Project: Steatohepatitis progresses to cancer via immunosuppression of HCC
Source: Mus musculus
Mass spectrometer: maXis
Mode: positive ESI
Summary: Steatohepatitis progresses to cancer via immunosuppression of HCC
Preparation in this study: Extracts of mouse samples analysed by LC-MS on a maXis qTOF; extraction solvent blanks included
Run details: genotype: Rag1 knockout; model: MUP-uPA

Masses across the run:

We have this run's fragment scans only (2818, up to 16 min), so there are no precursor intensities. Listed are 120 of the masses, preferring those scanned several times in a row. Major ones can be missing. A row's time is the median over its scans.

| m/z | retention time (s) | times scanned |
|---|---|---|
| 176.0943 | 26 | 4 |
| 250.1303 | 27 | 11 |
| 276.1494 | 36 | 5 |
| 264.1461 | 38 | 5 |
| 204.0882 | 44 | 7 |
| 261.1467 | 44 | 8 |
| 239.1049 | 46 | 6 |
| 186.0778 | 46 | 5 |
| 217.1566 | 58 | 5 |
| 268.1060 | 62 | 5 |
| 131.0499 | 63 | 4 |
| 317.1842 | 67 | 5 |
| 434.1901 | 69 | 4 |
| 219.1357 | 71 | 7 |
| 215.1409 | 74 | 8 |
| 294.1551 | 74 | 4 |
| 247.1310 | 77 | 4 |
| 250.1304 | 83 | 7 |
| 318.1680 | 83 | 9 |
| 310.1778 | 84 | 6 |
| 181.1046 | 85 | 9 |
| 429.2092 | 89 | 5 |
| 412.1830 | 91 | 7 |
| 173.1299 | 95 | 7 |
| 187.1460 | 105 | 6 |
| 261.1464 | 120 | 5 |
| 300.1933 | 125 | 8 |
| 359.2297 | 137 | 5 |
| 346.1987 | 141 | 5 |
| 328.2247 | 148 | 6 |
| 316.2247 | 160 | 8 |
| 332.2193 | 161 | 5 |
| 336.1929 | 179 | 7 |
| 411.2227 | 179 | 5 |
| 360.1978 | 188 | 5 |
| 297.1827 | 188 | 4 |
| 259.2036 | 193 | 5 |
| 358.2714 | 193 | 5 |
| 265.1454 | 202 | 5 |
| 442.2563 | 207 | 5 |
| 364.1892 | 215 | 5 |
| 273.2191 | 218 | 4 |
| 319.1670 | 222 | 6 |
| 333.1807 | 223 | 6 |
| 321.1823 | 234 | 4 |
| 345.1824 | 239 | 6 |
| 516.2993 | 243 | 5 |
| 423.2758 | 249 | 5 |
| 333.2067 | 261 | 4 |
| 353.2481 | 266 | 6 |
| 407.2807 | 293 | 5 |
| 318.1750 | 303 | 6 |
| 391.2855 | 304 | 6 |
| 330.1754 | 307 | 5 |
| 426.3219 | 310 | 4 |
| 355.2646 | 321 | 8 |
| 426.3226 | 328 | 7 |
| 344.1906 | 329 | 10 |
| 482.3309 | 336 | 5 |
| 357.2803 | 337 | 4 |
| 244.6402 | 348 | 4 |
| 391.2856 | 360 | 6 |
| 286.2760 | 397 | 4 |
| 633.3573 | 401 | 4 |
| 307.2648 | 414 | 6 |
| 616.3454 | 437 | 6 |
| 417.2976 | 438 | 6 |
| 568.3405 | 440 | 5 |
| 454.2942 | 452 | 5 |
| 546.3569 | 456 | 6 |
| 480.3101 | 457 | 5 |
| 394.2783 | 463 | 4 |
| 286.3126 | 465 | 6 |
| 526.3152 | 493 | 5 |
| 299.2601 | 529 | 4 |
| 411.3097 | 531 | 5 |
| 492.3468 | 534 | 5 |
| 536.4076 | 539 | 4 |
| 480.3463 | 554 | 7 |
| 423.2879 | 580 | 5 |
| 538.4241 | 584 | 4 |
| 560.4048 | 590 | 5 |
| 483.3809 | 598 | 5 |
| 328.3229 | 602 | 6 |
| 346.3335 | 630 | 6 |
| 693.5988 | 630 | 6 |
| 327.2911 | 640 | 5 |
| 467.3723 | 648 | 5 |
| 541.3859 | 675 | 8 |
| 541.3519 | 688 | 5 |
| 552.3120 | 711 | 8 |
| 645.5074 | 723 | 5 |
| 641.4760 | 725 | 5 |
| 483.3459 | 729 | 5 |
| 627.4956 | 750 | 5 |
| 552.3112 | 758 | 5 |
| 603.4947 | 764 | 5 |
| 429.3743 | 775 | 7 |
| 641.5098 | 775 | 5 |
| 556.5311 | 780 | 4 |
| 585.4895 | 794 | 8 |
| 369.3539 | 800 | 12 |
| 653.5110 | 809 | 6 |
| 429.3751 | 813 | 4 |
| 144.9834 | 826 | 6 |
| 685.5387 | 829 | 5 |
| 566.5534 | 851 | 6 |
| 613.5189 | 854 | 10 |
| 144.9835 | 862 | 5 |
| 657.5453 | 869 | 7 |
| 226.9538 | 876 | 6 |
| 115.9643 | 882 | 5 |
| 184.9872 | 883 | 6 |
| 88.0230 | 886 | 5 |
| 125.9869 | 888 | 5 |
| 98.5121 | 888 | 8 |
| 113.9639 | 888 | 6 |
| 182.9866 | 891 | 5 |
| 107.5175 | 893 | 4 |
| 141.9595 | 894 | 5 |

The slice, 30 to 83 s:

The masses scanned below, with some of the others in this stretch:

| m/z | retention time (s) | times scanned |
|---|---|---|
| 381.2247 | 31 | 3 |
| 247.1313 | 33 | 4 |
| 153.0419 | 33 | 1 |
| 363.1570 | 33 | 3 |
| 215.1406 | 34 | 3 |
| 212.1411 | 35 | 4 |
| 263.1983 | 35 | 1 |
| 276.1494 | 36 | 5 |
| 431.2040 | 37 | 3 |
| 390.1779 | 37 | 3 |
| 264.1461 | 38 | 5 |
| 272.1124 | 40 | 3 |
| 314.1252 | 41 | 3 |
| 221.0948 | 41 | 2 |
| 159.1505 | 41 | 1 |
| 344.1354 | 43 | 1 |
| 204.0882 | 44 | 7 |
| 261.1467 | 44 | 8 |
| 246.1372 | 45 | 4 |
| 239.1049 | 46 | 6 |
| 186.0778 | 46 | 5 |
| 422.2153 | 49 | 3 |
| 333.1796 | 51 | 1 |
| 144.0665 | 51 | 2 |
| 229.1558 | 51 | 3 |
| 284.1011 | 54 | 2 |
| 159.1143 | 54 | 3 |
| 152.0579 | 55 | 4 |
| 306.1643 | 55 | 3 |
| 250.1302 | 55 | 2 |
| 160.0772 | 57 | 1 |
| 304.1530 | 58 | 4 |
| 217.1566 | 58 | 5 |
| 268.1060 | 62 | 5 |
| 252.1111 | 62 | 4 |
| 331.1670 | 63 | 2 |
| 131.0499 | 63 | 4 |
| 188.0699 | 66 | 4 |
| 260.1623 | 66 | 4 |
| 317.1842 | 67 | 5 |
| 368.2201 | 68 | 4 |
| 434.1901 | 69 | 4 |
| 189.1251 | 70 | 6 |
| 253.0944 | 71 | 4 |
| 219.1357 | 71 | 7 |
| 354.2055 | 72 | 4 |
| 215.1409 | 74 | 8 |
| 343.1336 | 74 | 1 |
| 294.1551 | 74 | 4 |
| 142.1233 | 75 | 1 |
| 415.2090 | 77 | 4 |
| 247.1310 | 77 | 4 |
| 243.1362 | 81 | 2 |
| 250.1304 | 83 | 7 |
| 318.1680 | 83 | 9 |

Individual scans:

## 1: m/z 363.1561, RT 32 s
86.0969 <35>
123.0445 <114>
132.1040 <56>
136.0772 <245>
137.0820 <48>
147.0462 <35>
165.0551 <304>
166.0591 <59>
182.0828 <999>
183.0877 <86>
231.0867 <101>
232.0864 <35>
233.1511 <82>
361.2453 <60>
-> The ion is C18H23N2O6+. Estimated probability 1.00.
Assigned peaks: m/z 231.0867 C10H15O6+ (C8H8N2 lost) | m/z 182.0828 C9H12NO3+ (C9H11NO3 lost) | m/z 165.0551 C9H9O3+ (C9H14N2O3 lost) | m/z 136.0772 C8H10NO+ | m/z 132.1040 C6H14NO2+ | m/z 123.0445 C7H7O2+

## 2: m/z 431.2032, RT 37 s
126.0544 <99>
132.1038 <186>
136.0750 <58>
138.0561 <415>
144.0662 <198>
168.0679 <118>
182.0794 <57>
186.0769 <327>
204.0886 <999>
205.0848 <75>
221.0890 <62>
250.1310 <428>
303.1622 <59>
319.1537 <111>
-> Tentative formulas, best first: C19H31N2O9+ 0.13.

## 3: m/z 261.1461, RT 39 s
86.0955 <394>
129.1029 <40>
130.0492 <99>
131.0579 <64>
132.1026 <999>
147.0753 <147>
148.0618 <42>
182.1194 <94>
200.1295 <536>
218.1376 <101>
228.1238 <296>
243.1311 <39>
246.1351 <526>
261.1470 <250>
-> Likely formula C11H20N2O5 ([M+H]+, ion C11H21N2O5+). Estimated probability 0.93.
Assigned peaks: m/z 261.1470 precursor | m/z 218.1376 C10H20NO4+ (HNCO lost) | m/z 200.1295 C10H18NO3+ (CH3NO2 lost) | m/z 182.1194 C10H16NO2+ (CH5NO3 lost) | m/z 148.0618 C5H10NO4+ (C6H11NO lost) | m/z 132.1026 C6H14NO2+ (C5H7NO3 lost) | m/z 130.0492 C5H8NO3+ (C6H13NO2 lost) | m/z 86.0955 C5H12N+ (C6H9NO5 lost)
Possible structures for C11H20N2O5 [M+H]+ (probability): 0.22 gamma-Glutamylleucine, CC(C)CC(NC(=O)CCC(N)C(=O)O)C(=O)O | 0.09 gamma-Glu-Ile, CCC(C)C(NC(=O)CCC(N)C(=O)O)C(=O)O | 0.05 2-[[(4S)-4-amino-4-carboxybutanoyl]amino]hexanoic acid, CCCCC(NC(=O)CCC(N)C(=O)O)C(=O)O | 0.04 Glu-Leu, CC(C)CC(NC(=O)C(N)CCC(=O)O)C(=O)O | 0.60 none of these

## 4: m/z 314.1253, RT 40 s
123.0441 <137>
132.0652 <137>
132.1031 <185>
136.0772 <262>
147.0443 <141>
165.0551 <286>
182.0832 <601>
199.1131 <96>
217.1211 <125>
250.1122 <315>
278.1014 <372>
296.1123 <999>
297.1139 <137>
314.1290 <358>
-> Likely formula C14H19NO7 ([M+H]+, ion C14H20NO7+). Estimated probability 0.77.
Assigned peaks: m/z 296.1123 C14H18NO6+ (H2O lost) | m/z 278.1014 C14H16NO5+ (2 H2O lost) | m/z 182.0832 C9H12NO3+ (C5H8O4 lost) | m/z 165.0551 C9H9O3+ (C5H11NO4 lost) | m/z 147.0443 C9H7O2+ (C5H13NO5 lost) | m/z 136.0772 C8H10NO+ (C6H10O6 lost) | m/z 132.1031 C6H14NO2+ (C8H6O5 lost) | m/z 132.0652 C5H10NO3+ (C9H10O4 lost) | m/z 123.0441 C7H7O2+ (C7H13NO5 lost)

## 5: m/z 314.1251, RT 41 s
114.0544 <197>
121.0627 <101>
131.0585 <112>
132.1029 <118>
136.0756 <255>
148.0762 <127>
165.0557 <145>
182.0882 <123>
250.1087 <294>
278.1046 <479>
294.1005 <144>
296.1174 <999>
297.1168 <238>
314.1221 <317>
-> Likely formula C14H19NO7 ([M+H]+, ion C14H20NO7+). Estimated probability 0.93. Class: Carboxylic acids and derivatives.
Assigned peaks: m/z 296.1174 C14H18NO6+ (H2O lost) | m/z 278.1046 C14H16NO5+ (2 H2O lost) | m/z 250.1087 C13H16NO4+ (CH2O2 + H2O lost) | m/z 165.0557 C9H9O3+ (C5H11NO4 lost) | m/z 148.0762 C9H10NO+ (C5H10O6 lost) | m/z 136.0756 C8H10NO+ (C6H10O6 lost) | m/z 132.1029 C6H14NO2+ (C8H6O5 lost) | m/z 114.0544 C5H8NO2+
Possible structures for C14H19NO7 [M+H]+ (probability): 0.13 O=C(O)C(Cc1ccc(O)cc1)NCC1(O)OCC(O)C1O (in silico) | 0.06 O=C(O)C(Cc1ccc(O)cc1)NCC(=O)C(O)C(O)CO (in silico) | 0.81 none of these

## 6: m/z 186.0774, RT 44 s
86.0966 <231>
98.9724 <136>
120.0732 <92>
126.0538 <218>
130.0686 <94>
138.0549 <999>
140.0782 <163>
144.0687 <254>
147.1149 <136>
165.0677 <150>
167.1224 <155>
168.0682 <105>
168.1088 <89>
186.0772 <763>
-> Ion formula probably C8H12NO4+. Estimated probability 0.87.
Assigned peaks: m/z 186.0772 precursor | m/z 138.0549 C7H8NO2+ (CH4O2 lost) | m/z 126.0538 C6H8NO2+ (C2H4O2 lost) | m/z 86.0966 C5H12N+ (C3O4 lost)

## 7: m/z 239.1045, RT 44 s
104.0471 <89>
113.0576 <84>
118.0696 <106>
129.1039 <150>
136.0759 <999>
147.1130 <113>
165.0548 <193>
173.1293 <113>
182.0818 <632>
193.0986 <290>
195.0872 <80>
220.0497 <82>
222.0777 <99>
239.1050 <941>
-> [M+H]+ of C11H14N2O4; a weak lead is Gly-Tyr, NCC(=O)NC(Cc1ccc(O)cc1)C(=O)O or something close to it. Estimated probability 0.56.
Assigned peaks: m/z 239.1050 precursor | m/z 222.0777 C11H12NO4+ (NH3 lost) | m/z 193.0986 C10H13N2O2+ (CH2O2 lost) | m/z 182.0818 C9H12NO3+ (C2H3NO lost) | m/z 165.0548 C9H9O3+ (C2H6N2O lost) | m/z 136.0759 C8H10NO+ (C3H5NO3 lost)

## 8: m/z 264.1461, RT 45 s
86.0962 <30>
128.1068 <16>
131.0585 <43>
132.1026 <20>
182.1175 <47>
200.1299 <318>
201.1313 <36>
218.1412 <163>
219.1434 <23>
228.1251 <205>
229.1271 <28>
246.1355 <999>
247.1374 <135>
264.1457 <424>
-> Likely formula C11H21NO6 ([M+H]+, ion C11H22NO6+). Estimated probability 0.99. Class: Carboxylic acids and derivatives.
Assigned peaks: m/z 264.1457 precursor | m/z 246.1355 C11H20NO5+ (H2O lost) | m/z 228.1251 C11H18NO4+ (2 H2O lost) | m/z 218.1412 C10H20NO4+ (CH2O2 lost) | m/z 200.1299 C10H18NO3+ (CH2O2 + H2O lost) | m/z 182.1175 C10H16NO2+
Possible structures for C11H21NO6 [M+H]+ (probability): 0.19 CC(C)CC(NCC(=O)C(O)C(O)CO)C(=O)O | 0.11 CC(C)CC(NCC1(O)OCC(O)C1O)C(=O)O (in silico) | 0.04 CCC(C)C(NCC(=O)C(O)C(O)CO)C(=O)O | 0.66 none of these

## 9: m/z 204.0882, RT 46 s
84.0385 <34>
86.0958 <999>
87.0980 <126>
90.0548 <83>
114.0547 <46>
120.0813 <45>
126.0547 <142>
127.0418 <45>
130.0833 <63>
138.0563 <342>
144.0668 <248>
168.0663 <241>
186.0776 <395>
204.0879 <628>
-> The ion is C8H14NO5+. Estimated probability 1.00.
Assigned peaks: m/z 204.0879 precursor | m/z 186.0776 C8H12NO4+ (H2O lost) | m/z 168.0663 C8H10NO3+ (2 H2O lost) | m/z 144.0668 C6H10NO3+ (C2H4O2 lost) | m/z 138.0563 C7H8NO2+ | m/z 126.0547 C6H8NO2+ (C2H6O3 lost) | m/z 114.0547 C5H8NO2+ (C3H6O3 lost) | m/z 90.0548 C3H8NO2+ (C5H6O3 lost) | m/z 86.0958 C5H12N+ (C3H2O5 lost)

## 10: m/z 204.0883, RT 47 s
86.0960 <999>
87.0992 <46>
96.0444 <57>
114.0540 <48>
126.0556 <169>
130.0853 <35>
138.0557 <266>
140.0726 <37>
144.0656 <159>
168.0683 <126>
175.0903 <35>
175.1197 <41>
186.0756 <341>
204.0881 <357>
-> The ion is C8H14NO5+. Estimated probability 1.00.
Assigned peaks: m/z 204.0881 precursor | m/z 186.0756 C8H12NO4+ (H2O lost) | m/z 144.0656 C6H10NO3+ (C2H4O2 lost) | m/z 138.0557 C7H8NO2+ | m/z 126.0556 C6H8NO2+ (C2H6O3 lost) | m/z 114.0540 C5H8NO2+ (C3H6O3 lost) | m/z 96.0444 C5H6NO+ (C3H8O4 lost) | m/z 86.0960 C5H12N+ (C3H2O5 lost)

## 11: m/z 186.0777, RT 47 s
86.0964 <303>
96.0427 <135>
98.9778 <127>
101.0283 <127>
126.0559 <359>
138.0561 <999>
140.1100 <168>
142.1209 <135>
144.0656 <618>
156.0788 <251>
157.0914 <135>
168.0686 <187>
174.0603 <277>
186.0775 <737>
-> The ion is C8H12NO4+. Estimated probability 0.96.
Assigned peaks: m/z 186.0775 precursor | m/z 144.0656 C6H10NO3+ (C2H2O lost) | m/z 138.0561 C7H8NO2+ (CH4O2 lost) | m/z 126.0559 C6H8NO2+ (C2H4O2 lost) | m/z 86.0964 C5H12N+ (C3O4 lost)

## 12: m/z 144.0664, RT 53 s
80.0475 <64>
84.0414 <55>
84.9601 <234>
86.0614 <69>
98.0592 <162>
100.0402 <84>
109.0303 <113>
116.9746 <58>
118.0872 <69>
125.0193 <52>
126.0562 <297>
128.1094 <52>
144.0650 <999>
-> The ion is C6H10NO3+. Possibly formed in the source. Estimated probability 0.99.
Assigned peaks: m/z 144.0650 precursor | m/z 126.0562 C6H8NO2+ (H2O lost) | m/z 109.0303 C6H5O2+ (H2O + NH3 lost) | m/z 100.0402 C4H6NO2+ (C2H4O lost) | m/z 98.0592 C5H8NO+ (CH2O2 lost) | m/z 86.0614 C4H8NO+ (C2H2O2 lost)

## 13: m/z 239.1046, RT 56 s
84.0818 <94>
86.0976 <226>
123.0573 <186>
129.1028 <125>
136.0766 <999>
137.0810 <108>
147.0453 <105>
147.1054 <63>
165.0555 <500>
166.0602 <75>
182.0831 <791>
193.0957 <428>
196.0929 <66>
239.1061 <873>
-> [M+H]+ of C11H14N2O4. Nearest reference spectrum Gly-Tyr, NCC(=O)NC(Cc1ccc(O)cc1)C(=O)O; the fit is partial, so an isomer is as likely.
Assigned peaks: m/z 239.1061 precursor | m/z 182.0831 C9H12NO3+ (C2H3NO lost) | m/z 165.0555 C9H9O3+ (C2H6N2O lost) | m/z 147.0453 C9H7O2+ (C2H8N2O2 lost) | m/z 136.0766 C8H10NO+ (C3H5NO3 lost) | m/z 123.0573 C6H7N2O+ (C5H8O3 lost) | m/z 86.0976 C5H12N+ (C6H3NO4 lost) | m/z 84.0818 C5H10N+ (C6H5NO4 lost)

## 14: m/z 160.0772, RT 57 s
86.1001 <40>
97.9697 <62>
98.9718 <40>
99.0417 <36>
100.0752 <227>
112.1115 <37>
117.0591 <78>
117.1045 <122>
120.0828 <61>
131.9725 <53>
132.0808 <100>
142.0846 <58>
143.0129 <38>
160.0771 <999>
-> By mass alone: 112.1115 C7H14N+.

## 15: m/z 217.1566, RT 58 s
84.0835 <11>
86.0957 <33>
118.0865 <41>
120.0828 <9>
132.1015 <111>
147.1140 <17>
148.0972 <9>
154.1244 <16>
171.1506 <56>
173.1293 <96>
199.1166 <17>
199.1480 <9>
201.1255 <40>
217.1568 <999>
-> Likely formula C10H20N2O3 ([M+H]+, ion C10H21N2O3+). Estimated probability 0.92.
Assigned peaks: m/z 217.1568 precursor | m/z 201.1255 C9H17N2O3+ (CH4 lost) | m/z 173.1293 C8H17N2O2+ (C2H4O lost) | m/z 171.1506 C9H19N2O+ (CH2O2 lost) | m/z 154.1244 C9H16NO+ (CH5NO2 lost) | m/z 148.0972 C6H14NO3+ (C4H7N lost) | m/z 147.1140 C6H15N2O2+ (C4H6O lost) | m/z 132.1015 C6H14NO2+ (C4H7NO lost) | m/z 120.0828 C8H10N+ | m/z 118.0865 C5H12NO2+ (C5H9NO lost) | m/z 86.0957 C5H12N+ (C5H9NO3 lost)

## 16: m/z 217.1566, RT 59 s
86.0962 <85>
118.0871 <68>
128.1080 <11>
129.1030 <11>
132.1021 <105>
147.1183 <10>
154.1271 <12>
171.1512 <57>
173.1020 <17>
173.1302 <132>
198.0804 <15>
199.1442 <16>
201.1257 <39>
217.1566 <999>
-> Likely formula C10H20N2O3 ([M+H]+, ion C10H21N2O3+). Estimated probability 0.97.
Assigned peaks: m/z 217.1566 precursor | m/z 201.1257 C9H17N2O3+ (CH4 lost) | m/z 199.1442 C10H19N2O2+ (H2O lost) | m/z 173.1302 C8H17N2O2+ (C2H4O lost) | m/z 171.1512 C9H19N2O+ (CH2O2 lost) | m/z 132.1021 C6H14NO2+ (C4H7NO lost) | m/z 129.1030 C6H13N2O+ (C4H8O2 lost) | m/z 128.1080 C7H14NO+ (C3H7NO2 lost) | m/z 118.0871 C5H12NO2+ (C5H9NO lost) | m/z 86.0962 C5H12N+ (C5H9NO3 lost)

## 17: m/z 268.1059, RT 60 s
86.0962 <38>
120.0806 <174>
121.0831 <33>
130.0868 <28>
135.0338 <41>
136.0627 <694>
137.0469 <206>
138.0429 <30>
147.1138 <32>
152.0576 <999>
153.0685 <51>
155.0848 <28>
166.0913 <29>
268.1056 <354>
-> Likely formula C10H13N5O4 ([M+H]+, ion C10H14N5O4+). Estimated probability 0.94.
Assigned peaks: m/z 268.1056 precursor | m/z 152.0576 C5H6N5O+ (C5H8O3 lost) | m/z 137.0469 C5H5N4O+ (C5H9NO3 lost) | m/z 136.0627 C5H6N5+ (C5H8O4 lost) | m/z 120.0806 C8H10N+ (C2H4N4O4 lost)
Possible structures for C10H13N5O4 [M+H]+ (probability): 0.20 2'-Deoxyguanosine, N=c1nc(O)c2ncn(C3CC(O)C(CO)O3)c2[nH]1 | 0.06 Nc1nc(=O)c2ncn(C3OC(CO)CC3O)c2[nH]1 | 0.04 Oxetanocin G, N=c1nc(O)c2ncn(C3OC(CO)C3CO)c2[nH]1 | 0.70 none of these

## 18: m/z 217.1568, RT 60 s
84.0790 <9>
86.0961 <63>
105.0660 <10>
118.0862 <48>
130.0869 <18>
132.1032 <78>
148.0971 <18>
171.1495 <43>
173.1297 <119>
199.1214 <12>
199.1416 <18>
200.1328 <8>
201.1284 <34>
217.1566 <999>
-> Likely formula C10H20N2O3 ([M+H]+, ion C10H21N2O3+). Estimated probability 0.96.
Assigned peaks: m/z 217.1566 precursor | m/z 173.1297 C8H17N2O2+ (C2H4O lost) | m/z 171.1495 C9H19N2O+ (CH2O2 lost) | m/z 148.0971 C6H14NO3+ (C4H7N lost) | m/z 132.1032 C6H14NO2+ (C4H7NO lost) | m/z 130.0869 C6H12NO2+ (C4H9NO lost) | m/z 118.0862 C5H12NO2+ (C5H9NO lost) | m/z 105.0660 C3H9N2O2+ (C7H12O lost) | m/z 86.0961 C5H12N+ (C5H9NO3 lost)

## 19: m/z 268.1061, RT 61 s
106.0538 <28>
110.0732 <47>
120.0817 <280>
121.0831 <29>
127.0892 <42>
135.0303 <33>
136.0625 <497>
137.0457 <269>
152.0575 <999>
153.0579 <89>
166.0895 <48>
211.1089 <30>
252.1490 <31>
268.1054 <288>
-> Likely formula C10H13N5O4 ([M+H]+, ion C10H14N5O4+). Estimated probability 0.95.
Assigned peaks: m/z 268.1054 precursor | m/z 152.0575 C5H6N5O+ (C5H8O3 lost) | m/z 137.0457 C5H5N4O+ (C5H9NO3 lost) | m/z 136.0625 C5H6N5+ (C5H8O4 lost) | m/z 120.0817 C8H10N+ (C2H4N4O4 lost)
Possible structures for C10H13N5O4 [M+H]+ (probability): 0.20 2'-Deoxyguanosine, N=c1nc(O)c2ncn(C3CC(O)C(CO)O3)c2[nH]1 | 0.04 O=c1[nH]c(NC2CC(O)C(CO)O2)nc2nc[nH]c12 | 0.76 none of these

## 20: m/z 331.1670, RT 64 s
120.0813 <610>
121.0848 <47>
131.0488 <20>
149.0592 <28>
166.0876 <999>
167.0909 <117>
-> The ion is C18H23N2O4+. Estimated probability 1.00. Class: Carboxylic acids and derivatives.
Assigned peaks: m/z 166.0876 C9H12NO2+ (C9H11NO2 lost) | m/z 120.0813 C8H10N+

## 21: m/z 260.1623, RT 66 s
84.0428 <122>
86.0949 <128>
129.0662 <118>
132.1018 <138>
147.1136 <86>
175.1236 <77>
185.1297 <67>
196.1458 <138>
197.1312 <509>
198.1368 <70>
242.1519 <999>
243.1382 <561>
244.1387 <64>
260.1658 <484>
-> Likely formula C11H21N3O4 ([M+H]+, ion C11H22N3O4+). Estimated probability 0.95.
Assigned peaks: m/z 242.1519 C11H20N3O3+ (H2O lost) | m/z 197.1312 C10H17N2O2+ (CH5NO2 lost) | m/z 196.1458 C10H18N3O+ (CH2O2 + H2O lost) | m/z 185.1297 C9H17N2O2+ (C2H5NO2 lost) | m/z 147.1136 C6H15N2O2+ (C5H7NO2 lost) | m/z 132.1018 C6H14NO2+ (C5H8N2O2 lost) | m/z 129.0662 C5H9N2O2+ (C6H13NO2 lost)

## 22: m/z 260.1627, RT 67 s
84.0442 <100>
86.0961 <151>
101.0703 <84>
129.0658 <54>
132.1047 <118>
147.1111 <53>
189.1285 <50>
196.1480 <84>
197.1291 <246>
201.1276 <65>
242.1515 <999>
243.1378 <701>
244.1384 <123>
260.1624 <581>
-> Likely formula C11H21N3O4 ([M+H]+, ion C11H22N3O4+). Estimated probability 0.98.
Assigned peaks: m/z 260.1624 precursor | m/z 242.1515 C11H20N3O3+ (H2O lost) | m/z 197.1291 C10H17N2O2+ (CH5NO2 lost) | m/z 129.0658 C5H9N2O2+ (C6H13NO2 lost) | m/z 101.0703 C4H9N2O+ (C7H13NO3 lost) | m/z 86.0961 C5H12N+ (C6H10N2O4 lost) | m/z 84.0442 C4H6NO+ (C7H16N2O3 lost)

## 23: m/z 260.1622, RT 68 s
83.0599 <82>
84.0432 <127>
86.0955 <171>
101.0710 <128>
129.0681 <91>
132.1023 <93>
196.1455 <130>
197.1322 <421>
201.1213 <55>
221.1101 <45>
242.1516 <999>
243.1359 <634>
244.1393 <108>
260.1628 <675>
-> Likely formula C11H21N3O4 ([M+H]+, ion C11H22N3O4+). Estimated probability 0.98.
Assigned peaks: m/z 260.1628 precursor | m/z 243.1359 C11H19N2O4+ (NH3 lost) | m/z 242.1516 C11H20N3O3+ (H2O lost) | m/z 196.1455 C10H18N3O+ (CH2O2 + H2O lost) | m/z 132.1023 C6H14NO2+ (C5H8N2O2 lost) | m/z 129.0681 C5H9N2O2+ (C6H13NO2 lost) | m/z 101.0710 C4H9N2O+ (C7H13NO3 lost) | m/z 86.0955 C5H12N+ (C6H10N2O4 lost) | m/z 84.0432 C4H6NO+ (C7H16N2O3 lost) | m/z 83.0599 C4H7N2+ (C7H15NO4 lost)

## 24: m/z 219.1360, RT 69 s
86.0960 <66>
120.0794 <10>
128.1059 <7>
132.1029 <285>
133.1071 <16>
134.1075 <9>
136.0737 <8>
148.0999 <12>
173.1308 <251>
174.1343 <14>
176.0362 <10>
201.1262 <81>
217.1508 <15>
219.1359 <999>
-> The ion is C9H19N2O4+. Estimated probability 1.00. Class: Carboxylic acids and derivatives.
Assigned peaks: m/z 219.1359 precursor | m/z 201.1262 C9H17N2O3+ (H2O lost) | m/z 173.1308 C8H17N2O2+ (CH2O2 lost) | m/z 132.1029 C6H14NO2+ (C3H5NO2 lost) | m/z 86.0960 C5H12N+ (C4H7NO4 lost)

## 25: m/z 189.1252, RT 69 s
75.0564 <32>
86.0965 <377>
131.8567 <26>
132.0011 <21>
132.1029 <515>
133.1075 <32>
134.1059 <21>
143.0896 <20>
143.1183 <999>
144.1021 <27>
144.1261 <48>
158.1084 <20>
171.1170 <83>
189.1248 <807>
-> Putatively Gly-Leu (C8H16N2O3, [M+H]+): CC(C)CC(NC(=O)CN)C(=O)O Ambiguous: Gly-Ile (CCC(C)C(N=C(O)CN)C(=O)O) fits too.
Assigned peaks: m/z 189.1248 precursor | m/z 143.1183 C7H15N2O+ (CH2O2 lost) | m/z 132.1029 C6H14NO2+ (C2H3NO lost) | m/z 86.0965 C5H12N+ (C3H5NO3 lost)

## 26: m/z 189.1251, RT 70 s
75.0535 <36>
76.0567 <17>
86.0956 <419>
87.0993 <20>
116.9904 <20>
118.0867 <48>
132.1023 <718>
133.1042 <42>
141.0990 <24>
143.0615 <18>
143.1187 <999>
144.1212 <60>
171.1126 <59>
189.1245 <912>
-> The ion is C8H17N2O3+. Estimated probability 1.00.
Assigned peaks: m/z 189.1245 precursor | m/z 171.1126 C8H15N2O2+ (H2O lost) | m/z 143.1187 C7H15N2O+ (CH2O2 lost) | m/z 132.1023 C6H14NO2+ (C2H3NO lost) | m/z 118.0867 C5H12NO2+ (C3H5NO lost) | m/z 86.0956 C5H12N+ (C3H5NO3 lost)

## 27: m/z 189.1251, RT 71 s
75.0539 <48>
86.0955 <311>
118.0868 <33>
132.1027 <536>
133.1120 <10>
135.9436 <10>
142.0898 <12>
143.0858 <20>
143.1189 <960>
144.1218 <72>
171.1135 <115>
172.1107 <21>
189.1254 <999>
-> The ion is C8H17N2O3+. Estimated probability 1.00.
Assigned peaks: m/z 189.1254 precursor | m/z 171.1135 C8H15N2O2+ (H2O lost) | m/z 143.1189 C7H15N2O+ (CH2O2 lost) | m/z 132.1027 C6H14NO2+ (C2H3NO lost) | m/z 86.0955 C5H12N+ (C3H5NO3 lost) | m/z 75.0539 C2H7N2O+ (C6H10O2 lost)

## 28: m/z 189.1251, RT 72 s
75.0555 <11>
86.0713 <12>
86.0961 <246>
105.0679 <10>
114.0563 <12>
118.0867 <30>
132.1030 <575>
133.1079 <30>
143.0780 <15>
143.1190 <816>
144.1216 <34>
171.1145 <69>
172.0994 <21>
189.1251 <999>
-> The ion is C8H17N2O3+. Estimated probability 1.00.
Assigned peaks: m/z 189.1251 precursor | m/z 171.1145 C8H15N2O2+ (H2O lost) | m/z 143.1190 C7H15N2O+ (CH2O2 lost) | m/z 132.1030 C6H14NO2+ (C2H3NO lost) | m/z 86.0961 C5H12N+ (C3H5NO3 lost)

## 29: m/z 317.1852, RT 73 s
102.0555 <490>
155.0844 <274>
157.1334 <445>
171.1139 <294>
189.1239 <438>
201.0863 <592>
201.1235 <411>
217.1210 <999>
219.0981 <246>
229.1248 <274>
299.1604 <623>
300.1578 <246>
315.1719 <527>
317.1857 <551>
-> Ion formula probably C13H25N4O5+. This scan alone may not settle the call. Estimated probability 0.71.
Assigned peaks: m/z 317.1857 precursor | m/z 300.1578 C13H22N3O5+ (NH3 lost) | m/z 219.0981 C8H15N2O5+ (C5H10N2 lost) | m/z 217.1210 C9H17N2O4+ (C4H8N2O lost) | m/z 201.1235 C9H17N2O3+ (C4H8N2O2 lost) | m/z 201.0863 C8H13N2O4+ (C5H12N2O lost) | m/z 189.1239 C8H17N2O3+ (C5H8N2O2 lost) | m/z 171.1139 C8H15N2O2+ (C5H10N2O3 lost) | m/z 157.1334 C8H17N2O+ (C5H8N2O4 lost) | m/z 102.0555 C4H8NO2+

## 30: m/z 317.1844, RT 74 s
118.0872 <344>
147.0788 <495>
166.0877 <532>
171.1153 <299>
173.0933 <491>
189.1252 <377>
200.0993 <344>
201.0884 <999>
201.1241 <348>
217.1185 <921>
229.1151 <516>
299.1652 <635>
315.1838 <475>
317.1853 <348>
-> Ion formula probably C13H25N4O5+. This scan alone may not settle the call. Estimated probability 0.73.
Assigned peaks: m/z 317.1853 precursor | m/z 217.1185 C9H17N2O4+ (C4H8N2O lost) | m/z 201.1241 C9H17N2O3+ (C4H8N2O2 lost) | m/z 201.0884 C8H13N2O4+ (C5H12N2O lost) | m/z 189.1252 C8H17N2O3+ (C5H8N2O2 lost) | m/z 173.0933 C7H13N2O3+ (C6H12N2O2 lost) | m/z 171.1153 C8H15N2O2+ (C5H10N2O3 lost) | m/z 166.0877 C9H12NO2+ (C4H13N3O3 lost) | m/z 147.0788 C5H11N2O3+ (C8H14N2O2 lost) | m/z 118.0872 C5H12NO2+ (C8H13N3O3 lost)

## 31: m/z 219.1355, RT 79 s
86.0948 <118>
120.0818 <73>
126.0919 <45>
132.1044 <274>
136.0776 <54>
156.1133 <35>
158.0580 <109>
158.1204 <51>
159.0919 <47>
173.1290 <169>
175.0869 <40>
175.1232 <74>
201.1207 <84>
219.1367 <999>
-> Likely formula C9H18N2O4 ([M+H]+, ion C9H19N2O4+).

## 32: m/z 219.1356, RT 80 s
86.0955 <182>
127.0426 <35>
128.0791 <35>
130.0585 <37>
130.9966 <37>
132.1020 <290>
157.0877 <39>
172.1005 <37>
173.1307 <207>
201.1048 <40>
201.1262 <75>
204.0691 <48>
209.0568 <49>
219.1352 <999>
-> Likely formula C9H18N2O4 ([M+H]+, ion C9H19N2O4+). Estimated probability 0.92.
Assigned peaks: m/z 219.1352 precursor | m/z 201.1262 C9H17N2O3+ (H2O lost) | m/z 173.1307 C8H17N2O2+ (CH2O2 lost) | m/z 157.0877 C8H13O3+ (CH6N2O lost) | m/z 132.1020 C6H14NO2+ (C3H5NO2 lost) | m/z 86.0955 C5H12N+ (C4H7NO4 lost)
Possible structures for C9H18N2O4 [M+H]+ (probability): 0.45 Serylleucine, CC(C)CC(NC(=O)C(N)CO)C(=O)O | 0.07 CC(C)CC(NC(=O)C(O)CN)C(=O)O | 0.06 Ser-Ile, CCC(C)C(NC(=O)C(N)CO)C(=O)O | 0.42 none of these

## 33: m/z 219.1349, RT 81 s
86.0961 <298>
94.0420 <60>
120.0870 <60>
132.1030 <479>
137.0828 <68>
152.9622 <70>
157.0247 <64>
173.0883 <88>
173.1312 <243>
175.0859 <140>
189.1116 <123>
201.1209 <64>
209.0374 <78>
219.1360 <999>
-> [M+H]+ of C9H18N2O4; a weak lead is Serylleucine, CC(C)CC(NC(=O)C(N)CO)C(=O)O or something close to it. Estimated probability 0.56.
Assigned peaks: m/z 219.1360 precursor | m/z 173.1312 C8H17N2O2+ (CH2O2 lost) | m/z 137.0828 C5H13O4+ (C4H6N2 lost) | m/z 132.1030 C6H14NO2+ (C3H5NO2 lost) | m/z 86.0961 C5H12N+ (C4H7NO4 lost)
Possible structures for C9H18N2O4 [M+H]+ (probability): 0.43 Serylleucine, CC(C)CC(NC(=O)C(N)CO)C(=O)O | 0.13 Ser-Ile, CCC(C)C(NC(=O)C(N)CO)C(=O)O | 0.04 CC(C)CC(NC(=O)C(O)CN)C(=O)O | 0.40 none of these

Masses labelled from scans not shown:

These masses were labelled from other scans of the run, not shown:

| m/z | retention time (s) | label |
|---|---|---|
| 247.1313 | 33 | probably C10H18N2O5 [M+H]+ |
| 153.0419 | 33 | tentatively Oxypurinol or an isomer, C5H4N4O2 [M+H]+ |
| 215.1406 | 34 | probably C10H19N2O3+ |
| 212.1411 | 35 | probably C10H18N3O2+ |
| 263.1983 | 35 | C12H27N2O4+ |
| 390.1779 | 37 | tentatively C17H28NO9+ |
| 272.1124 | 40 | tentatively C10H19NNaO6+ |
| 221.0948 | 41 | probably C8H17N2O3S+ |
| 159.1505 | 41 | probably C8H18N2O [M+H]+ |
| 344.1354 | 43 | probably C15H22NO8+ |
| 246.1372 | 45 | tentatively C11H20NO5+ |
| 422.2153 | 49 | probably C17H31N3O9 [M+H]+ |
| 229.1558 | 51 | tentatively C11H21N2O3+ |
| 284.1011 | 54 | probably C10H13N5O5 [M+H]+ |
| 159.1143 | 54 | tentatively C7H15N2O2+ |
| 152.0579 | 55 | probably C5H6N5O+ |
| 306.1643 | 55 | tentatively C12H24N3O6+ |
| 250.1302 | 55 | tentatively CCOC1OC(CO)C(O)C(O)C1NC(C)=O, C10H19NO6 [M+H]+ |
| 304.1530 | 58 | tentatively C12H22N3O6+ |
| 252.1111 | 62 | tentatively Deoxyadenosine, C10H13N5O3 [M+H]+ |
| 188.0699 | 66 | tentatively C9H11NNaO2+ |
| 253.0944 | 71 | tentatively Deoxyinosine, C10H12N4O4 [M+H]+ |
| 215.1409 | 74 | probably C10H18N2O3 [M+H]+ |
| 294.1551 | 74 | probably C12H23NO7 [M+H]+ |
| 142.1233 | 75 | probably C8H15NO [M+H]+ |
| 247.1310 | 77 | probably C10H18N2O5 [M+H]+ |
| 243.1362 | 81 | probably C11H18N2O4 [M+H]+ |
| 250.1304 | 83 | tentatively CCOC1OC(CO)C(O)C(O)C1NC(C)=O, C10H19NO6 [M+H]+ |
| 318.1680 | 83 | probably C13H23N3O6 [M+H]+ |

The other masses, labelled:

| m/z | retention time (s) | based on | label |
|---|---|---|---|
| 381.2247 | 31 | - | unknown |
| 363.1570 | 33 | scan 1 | C18H23N2O6+ |
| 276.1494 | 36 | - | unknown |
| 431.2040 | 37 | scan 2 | unknown |
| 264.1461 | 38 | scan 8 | probably C11H21NO6 [M+H]+ |
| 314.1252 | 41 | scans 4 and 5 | probably C14H19NO7 [M+H]+ |
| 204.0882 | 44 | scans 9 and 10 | C8H14NO5+ |
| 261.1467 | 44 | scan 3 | probably C11H20N2O5 [M+H]+ |
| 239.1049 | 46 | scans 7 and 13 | tentatively Gly-Tyr or an isomer, C11H14N2O4 [M+H]+ |
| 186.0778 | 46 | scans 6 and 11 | tentatively C8H12NO4+ |
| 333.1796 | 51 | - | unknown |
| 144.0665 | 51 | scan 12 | C6H10NO3+ |
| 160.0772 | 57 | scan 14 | unknown |
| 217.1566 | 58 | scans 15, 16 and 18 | probably C10H20N2O3 [M+H]+ |
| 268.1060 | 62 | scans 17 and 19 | probably C10H13N5O4 [M+H]+ |
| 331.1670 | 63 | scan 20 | C18H23N2O4+ |
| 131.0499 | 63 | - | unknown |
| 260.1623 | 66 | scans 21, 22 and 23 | probably C11H21N3O4 [M+H]+ |
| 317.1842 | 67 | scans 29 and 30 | tentatively C13H25N4O5+ |
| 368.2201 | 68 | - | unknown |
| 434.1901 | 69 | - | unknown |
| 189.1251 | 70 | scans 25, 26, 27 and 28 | putatively Gly-Leu or an isomer, C8H16N2O3 [M+H]+ |
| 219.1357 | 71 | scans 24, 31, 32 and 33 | tentatively Serylleucine or an isomer, C9H18N2O4 [M+H]+ |
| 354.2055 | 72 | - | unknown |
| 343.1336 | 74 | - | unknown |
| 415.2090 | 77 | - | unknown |